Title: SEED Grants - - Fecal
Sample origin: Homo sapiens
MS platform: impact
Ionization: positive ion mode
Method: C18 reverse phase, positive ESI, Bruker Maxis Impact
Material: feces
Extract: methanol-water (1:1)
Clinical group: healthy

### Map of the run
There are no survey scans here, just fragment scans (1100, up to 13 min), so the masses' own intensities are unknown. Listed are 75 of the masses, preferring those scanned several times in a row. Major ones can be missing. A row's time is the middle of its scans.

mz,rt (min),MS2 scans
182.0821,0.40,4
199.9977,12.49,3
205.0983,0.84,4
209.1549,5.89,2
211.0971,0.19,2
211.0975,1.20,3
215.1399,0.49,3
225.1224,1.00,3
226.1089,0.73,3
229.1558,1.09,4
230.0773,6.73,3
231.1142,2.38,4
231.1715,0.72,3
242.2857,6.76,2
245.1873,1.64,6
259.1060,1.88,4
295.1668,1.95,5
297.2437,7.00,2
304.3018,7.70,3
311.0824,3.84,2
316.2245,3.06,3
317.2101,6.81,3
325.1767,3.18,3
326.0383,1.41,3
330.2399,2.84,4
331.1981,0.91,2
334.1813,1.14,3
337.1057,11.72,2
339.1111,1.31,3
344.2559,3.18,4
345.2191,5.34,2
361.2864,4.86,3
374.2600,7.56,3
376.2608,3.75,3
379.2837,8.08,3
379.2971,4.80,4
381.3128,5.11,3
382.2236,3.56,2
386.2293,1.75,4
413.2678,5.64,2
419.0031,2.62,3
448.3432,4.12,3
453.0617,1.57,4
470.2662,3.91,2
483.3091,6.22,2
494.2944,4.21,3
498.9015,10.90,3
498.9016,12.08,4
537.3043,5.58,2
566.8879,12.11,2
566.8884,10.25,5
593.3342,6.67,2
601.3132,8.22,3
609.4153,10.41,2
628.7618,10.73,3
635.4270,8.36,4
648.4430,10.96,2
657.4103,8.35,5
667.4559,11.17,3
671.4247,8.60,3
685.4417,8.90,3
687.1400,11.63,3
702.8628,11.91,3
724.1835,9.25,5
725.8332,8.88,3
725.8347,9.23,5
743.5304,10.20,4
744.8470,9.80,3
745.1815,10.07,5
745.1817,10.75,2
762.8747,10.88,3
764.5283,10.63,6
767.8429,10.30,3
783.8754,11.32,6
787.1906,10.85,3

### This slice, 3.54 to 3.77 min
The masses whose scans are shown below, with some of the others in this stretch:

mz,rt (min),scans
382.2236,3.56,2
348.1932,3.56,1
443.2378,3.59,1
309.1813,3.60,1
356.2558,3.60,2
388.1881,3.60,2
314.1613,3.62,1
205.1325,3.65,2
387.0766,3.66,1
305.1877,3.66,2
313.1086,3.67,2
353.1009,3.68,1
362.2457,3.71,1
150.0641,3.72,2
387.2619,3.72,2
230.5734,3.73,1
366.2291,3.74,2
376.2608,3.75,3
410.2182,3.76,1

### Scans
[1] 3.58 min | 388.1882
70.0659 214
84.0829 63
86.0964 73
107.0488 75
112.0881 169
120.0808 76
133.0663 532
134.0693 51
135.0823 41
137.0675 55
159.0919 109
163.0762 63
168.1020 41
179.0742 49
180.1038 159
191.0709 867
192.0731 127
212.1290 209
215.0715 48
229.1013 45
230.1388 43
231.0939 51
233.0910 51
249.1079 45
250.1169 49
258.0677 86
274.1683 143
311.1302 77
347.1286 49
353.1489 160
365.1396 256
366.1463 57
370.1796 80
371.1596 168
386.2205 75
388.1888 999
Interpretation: C20H26N3O5+; most likely C20H25N3O5 as [M+H]+. No structure assigned.
Assigned peaks: 70.0659 C4H8N+; 86.0964 C5H12N+; 112.0881 C5H10N3+; 120.0808 C8H10N+; 133.0663 C9H9O+; 135.0823 C9H11O+; 159.0919 C10H11N2+; 163.0762 C10H11O2+; 168.1020 C9H14NO2+; 180.1038 C10H14NO2+; 191.0709 C11H11O3+; 212.1290 C11H18NO3+; 215.0715 C13H11O3+; 229.1013 C18H13+; 230.1388 C11H20NO4+; 311.1302 C19H19O4+ (loss of CH7N3O); 353.1489 C20H21N2O4+ (loss of H2O + NH3); 370.1796 C20H24N3O4+ (loss of H2O); 371.1596 C20H23N2O5+ (loss of NH3); 388.1888 precursor

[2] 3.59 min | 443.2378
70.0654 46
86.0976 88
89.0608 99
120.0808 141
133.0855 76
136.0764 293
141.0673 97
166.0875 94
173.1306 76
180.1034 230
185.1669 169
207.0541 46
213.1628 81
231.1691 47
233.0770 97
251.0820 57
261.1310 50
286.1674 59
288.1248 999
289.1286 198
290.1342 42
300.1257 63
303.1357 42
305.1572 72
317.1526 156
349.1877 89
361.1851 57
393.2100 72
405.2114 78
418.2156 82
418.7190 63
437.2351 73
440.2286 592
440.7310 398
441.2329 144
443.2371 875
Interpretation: Small ions: 89.0608 C4H9O2+, 86.0976 C5H12N+. No confident formula. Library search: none.

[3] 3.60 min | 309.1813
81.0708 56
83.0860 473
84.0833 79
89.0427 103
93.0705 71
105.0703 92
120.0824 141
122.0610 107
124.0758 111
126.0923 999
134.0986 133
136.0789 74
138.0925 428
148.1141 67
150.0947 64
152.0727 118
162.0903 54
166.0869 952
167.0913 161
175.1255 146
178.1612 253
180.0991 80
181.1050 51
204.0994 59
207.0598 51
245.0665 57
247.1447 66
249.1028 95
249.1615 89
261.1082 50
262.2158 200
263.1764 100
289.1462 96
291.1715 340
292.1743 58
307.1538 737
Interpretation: Best ion formula, uncertain: C16H25N2O4+. This spectrum alone may not be enough to confirm it.
Assigned peaks: 81.0708 C6H9+; 83.0860 C6H11+; 93.0705 C7H9+; 105.0703 C8H9+; 120.0824 C8H10N+; 122.0610 C7H8NO+; 124.0758 C7H10NO+; 126.0923 C7H12NO+; 138.0925 C8H12NO+; 148.1141 C10H14N+; 166.0869 C9H12NO2+; 178.1612 C12H20N+; 247.1447 C14H19N2O2+ (loss of C2H6O2); 249.1615 C14H21N2O2+ (loss of C2H4O2); 263.1764 C15H23N2O2+ (loss of CH2O2); 291.1715 C16H23N2O3+ (loss of H2O)

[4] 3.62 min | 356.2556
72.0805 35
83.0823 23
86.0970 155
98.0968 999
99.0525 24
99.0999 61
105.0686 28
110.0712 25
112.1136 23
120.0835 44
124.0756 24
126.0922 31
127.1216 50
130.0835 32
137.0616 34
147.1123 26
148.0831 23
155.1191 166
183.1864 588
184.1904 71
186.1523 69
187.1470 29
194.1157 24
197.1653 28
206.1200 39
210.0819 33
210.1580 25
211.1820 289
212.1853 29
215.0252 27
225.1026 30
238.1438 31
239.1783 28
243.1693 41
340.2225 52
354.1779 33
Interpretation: Best ion formula, uncertain: C18H34N3O4+.
Assigned peaks: 86.0970 C5H12N+; 98.0968 C6H12N+; 155.1191 C8H15N2O+; 183.1864 C11H23N2+; 211.1820 C12H23N2O+; 340.2225 C17H30N3O4+ (loss of CH4)

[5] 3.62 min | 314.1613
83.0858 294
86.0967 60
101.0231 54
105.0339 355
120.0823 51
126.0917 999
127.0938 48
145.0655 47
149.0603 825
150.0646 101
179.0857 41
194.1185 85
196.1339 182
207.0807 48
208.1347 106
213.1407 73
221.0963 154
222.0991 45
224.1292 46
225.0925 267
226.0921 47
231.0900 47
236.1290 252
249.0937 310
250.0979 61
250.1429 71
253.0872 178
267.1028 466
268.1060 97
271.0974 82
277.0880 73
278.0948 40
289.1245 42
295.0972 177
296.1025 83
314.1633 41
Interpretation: Best ion formula, uncertain: C15H24NO6+.
Assigned peaks: 83.0858 C6H11+; 86.0967 C5H12N+; 101.0231 C4H5O3+; 105.0339 C7H5O+; 120.0823 C8H10N+; 126.0917 C7H12NO+; 145.0655 C10H9O+; 149.0603 C9H9O2+; 179.0857 C14H11+; 194.1185 C11H16NO2+; 196.1339 C11H18NO2+; 208.1347 C12H18NO2+; 224.1292 C12H18NO3+ (loss of C3H6O3); 225.0925 C15H13O2+; 236.1290 C13H18NO3+ (loss of C2H6O3); 314.1633 precursor

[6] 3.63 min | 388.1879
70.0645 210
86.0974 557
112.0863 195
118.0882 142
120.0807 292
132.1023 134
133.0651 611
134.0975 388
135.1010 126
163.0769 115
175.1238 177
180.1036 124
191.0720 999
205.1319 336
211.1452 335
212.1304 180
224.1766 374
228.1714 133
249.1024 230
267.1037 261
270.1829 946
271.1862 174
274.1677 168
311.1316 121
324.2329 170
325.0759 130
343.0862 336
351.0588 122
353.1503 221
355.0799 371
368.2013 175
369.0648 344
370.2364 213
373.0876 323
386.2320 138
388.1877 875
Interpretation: C20H26N3O5+; most likely C20H25N3O5 as [M+H]+. No structure assigned. This scan alone may not settle the call.
Assigned peaks: 70.0645 C4H8N+; 86.0974 C5H12N+; 120.0807 C8H10N+; 132.1023 C6H14NO2+; 133.0651 C9H9O+; 134.0975 C9H12N+; 163.0769 C10H11O2+; 175.1238 C11H15N2+; 180.1036 C10H14NO2+; 191.0720 C11H11O3+; 211.1452 C11H19N2O2+; 212.1304 C11H18NO3+; 224.1766 C12H22N3O+; 249.1024 C13H15NO4+•; 267.1037 C17H15O3+; 311.1316 C19H19O4+ (loss of CH7N3O); 353.1503 C20H21N2O4+ (loss of H2O + NH3); 388.1877 precursor

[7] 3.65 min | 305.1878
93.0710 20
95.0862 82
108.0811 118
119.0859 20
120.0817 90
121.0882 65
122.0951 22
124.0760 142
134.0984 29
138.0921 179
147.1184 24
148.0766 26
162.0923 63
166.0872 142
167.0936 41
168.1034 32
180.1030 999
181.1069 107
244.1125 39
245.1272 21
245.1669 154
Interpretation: The ion is C17H25N2O3+.
Assigned peaks: 95.0862 C7H11+; 108.0811 C7H10N+; 120.0817 C8H10N+; 124.0760 C7H10NO+; 138.0921 C8H12NO+; 162.0923 C10H12NO+; 166.0872 C9H12NO2+; 180.1030 C10H14NO2+; 245.1669 C15H21N2O+ (loss of C2H4O2)

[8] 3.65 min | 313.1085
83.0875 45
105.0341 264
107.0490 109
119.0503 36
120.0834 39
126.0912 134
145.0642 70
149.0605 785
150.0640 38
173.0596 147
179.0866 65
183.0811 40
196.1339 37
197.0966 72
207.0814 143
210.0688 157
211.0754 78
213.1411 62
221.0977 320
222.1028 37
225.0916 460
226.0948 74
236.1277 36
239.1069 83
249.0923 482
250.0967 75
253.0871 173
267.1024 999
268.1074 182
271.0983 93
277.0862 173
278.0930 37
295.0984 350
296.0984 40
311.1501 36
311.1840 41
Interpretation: C18H17O5+; most likely C18H16O5 as [M+H]+. No structure assigned.
Assigned peaks: 105.0341 C7H5O+; 107.0490 C7H7O+; 149.0605 C9H9O2+; 173.0596 C11H9O2+; 179.0866 C14H11+; 183.0811 C13H11O+; 197.0966 C14H13O+; 207.0814 C15H11O+; 210.0688 C14H10O2+•; 211.0754 C14H11O2+; 221.0977 C16H13O+ (loss of C2H4O4); 225.0916 C15H13O2+ (loss of C3H4O3); 239.1069 C16H15O2+ (loss of C2H2O3); 249.0923 C17H13O2+ (loss of CH2O2 + H2O); 253.0871 C16H13O3+ (loss of C2H4O2); 267.1024 C17H15O3+ (loss of CH2O2); 271.0983 C16H15O4+ (loss of C2H2O); 277.0862 C18H13O3+ (loss of 2 H2O); 295.0984 C18H15O4+ (loss of H2O)

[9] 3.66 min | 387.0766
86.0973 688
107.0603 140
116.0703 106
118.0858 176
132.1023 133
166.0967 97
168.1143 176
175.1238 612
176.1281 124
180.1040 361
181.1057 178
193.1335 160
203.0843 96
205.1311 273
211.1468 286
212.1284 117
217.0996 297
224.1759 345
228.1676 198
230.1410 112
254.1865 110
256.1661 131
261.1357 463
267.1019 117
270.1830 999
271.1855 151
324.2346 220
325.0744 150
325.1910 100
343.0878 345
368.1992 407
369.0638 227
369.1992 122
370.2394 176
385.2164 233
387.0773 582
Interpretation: Mass differences fit CO2 to 343.0878. Small ions: 118.0858 C5H12NO2+, 116.0703 C5H10NO2+, 86.0973 C5H12N+. No confident formula. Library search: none.

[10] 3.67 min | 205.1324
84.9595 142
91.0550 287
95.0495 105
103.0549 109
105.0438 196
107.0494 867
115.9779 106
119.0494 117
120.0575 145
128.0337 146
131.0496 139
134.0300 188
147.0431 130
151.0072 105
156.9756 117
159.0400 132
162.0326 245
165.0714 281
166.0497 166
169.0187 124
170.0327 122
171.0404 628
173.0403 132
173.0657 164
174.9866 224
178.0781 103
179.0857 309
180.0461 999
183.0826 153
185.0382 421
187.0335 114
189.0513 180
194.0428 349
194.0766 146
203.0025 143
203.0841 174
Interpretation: Best ion formula, uncertain: C10H18N2NaO+. Another ion of the same compound would help confirm this. Much of the strong signal is not assigned to this ion.

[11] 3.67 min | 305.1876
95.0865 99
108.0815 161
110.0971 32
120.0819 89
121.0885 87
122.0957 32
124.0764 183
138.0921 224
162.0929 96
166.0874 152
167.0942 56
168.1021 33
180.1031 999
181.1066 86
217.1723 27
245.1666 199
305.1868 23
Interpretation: The ion is C17H25N2O3+.
Assigned peaks: 95.0865 C7H11+; 108.0815 C7H10N+; 120.0819 C8H10N+; 124.0764 C7H10NO+; 138.0921 C8H12NO+; 162.0929 C10H12NO+; 166.0874 C9H12NO2+; 180.1031 C10H14NO2+; 245.1666 C15H21N2O+ (loss of C2H4O2); 305.1868 precursor

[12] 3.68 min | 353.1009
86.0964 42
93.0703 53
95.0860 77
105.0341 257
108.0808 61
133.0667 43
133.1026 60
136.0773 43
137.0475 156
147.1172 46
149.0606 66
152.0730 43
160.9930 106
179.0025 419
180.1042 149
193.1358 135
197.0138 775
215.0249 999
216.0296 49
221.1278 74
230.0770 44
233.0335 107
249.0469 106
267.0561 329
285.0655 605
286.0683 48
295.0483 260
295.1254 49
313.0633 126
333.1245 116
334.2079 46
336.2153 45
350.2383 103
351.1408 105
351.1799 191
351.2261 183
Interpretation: Small ions: 133.1026 C10H13+, 95.0860 C7H11+, 93.0703 C7H9+. No confident formula. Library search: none.

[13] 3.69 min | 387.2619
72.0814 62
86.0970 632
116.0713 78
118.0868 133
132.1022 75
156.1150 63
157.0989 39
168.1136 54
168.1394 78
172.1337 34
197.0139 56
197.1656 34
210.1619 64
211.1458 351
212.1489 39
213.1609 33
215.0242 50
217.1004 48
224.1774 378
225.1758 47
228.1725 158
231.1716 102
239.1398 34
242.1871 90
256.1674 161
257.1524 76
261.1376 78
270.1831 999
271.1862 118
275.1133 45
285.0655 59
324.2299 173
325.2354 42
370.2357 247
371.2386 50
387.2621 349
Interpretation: C18H35N4O5+; most likely C18H34N4O5 as [M+H]+. No structure assigned.
Assigned peaks: 72.0814 C4H10N+; 86.0970 C5H12N+; 116.0713 C5H10NO2+; 118.0868 C5H12NO2+; 132.1022 C6H14NO2+; 168.1136 C8H14N3O+; 168.1394 C10H18NO+; 210.1619 C11H20N3O+; 211.1458 C11H19N2O2+; 224.1774 C12H22N3O+; 228.1725 C11H22N3O2+; 231.1716 C11H23N2O3+; 242.1871 C12H24N3O2+; 256.1674 C12H22N3O3+; 257.1524 C12H21N2O4+; 270.1831 C13H24N3O3+; 324.2299 C17H30N3O3+ (loss of CH5NO2); 370.2357 C18H32N3O5+ (loss of NH3); 387.2621 precursor

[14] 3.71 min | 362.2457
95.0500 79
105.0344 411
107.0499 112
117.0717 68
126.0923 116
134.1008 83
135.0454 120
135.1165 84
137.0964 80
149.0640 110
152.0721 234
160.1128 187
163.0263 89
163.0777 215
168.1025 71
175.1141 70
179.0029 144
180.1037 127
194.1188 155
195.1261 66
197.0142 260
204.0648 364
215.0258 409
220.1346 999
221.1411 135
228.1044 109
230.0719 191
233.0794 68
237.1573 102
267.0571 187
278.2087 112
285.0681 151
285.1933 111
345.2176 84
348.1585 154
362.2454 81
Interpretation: Best ion formula, uncertain: C20H32N3O3+.

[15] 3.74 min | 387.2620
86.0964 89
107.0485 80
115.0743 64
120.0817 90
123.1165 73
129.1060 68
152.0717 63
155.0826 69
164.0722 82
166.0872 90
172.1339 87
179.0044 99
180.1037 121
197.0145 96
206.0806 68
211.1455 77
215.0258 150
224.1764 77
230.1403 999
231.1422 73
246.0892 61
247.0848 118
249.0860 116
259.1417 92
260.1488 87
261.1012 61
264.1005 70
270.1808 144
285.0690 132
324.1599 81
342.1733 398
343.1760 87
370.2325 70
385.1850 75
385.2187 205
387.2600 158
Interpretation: C18H35N4O5+; most likely C18H34N4O5 as [M+H]+. No structure assigned. This scan alone may not settle the call.
Assigned peaks: 86.0964 C5H12N+; 120.0817 C8H10N+; 123.1165 C9H15+; 152.0717 C8H10NO2+; 155.0826 C7H11N2O2+; 164.0722 C9H10NO2+; 166.0872 C9H12NO2+; 172.1339 C9H18NO2+; 180.1037 C10H14NO2+; 211.1455 C11H19N2O2+; 224.1764 C12H22N3O+; 230.1403 C11H20NO4+; 259.1417 C10H19N4O4+; 270.1808 C13H24N3O3+; 387.2600 precursor

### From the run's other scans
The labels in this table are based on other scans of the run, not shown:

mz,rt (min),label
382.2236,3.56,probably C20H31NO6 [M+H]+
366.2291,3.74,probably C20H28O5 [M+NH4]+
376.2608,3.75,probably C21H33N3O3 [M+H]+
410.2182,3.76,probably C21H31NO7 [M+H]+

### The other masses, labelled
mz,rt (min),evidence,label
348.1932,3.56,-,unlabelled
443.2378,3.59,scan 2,unlabelled
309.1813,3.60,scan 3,tentatively C16H25N2O4+
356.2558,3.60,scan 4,tentatively C18H34N3O4+
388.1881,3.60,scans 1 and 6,probably C20H25N3O5 [M+H]+
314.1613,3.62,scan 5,tentatively C15H24NO6+
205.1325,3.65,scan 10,tentatively C10H18N2NaO+ (the spectrum may be mixed)
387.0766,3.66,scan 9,unlabelled
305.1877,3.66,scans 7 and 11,C17H25N2O3+
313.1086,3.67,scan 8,probably C18H16O5 [M+H]+
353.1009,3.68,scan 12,unlabelled
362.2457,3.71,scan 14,tentatively C20H32N3O3+
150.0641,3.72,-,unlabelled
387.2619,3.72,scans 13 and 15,probably C18H34N4O5 [M+H]+
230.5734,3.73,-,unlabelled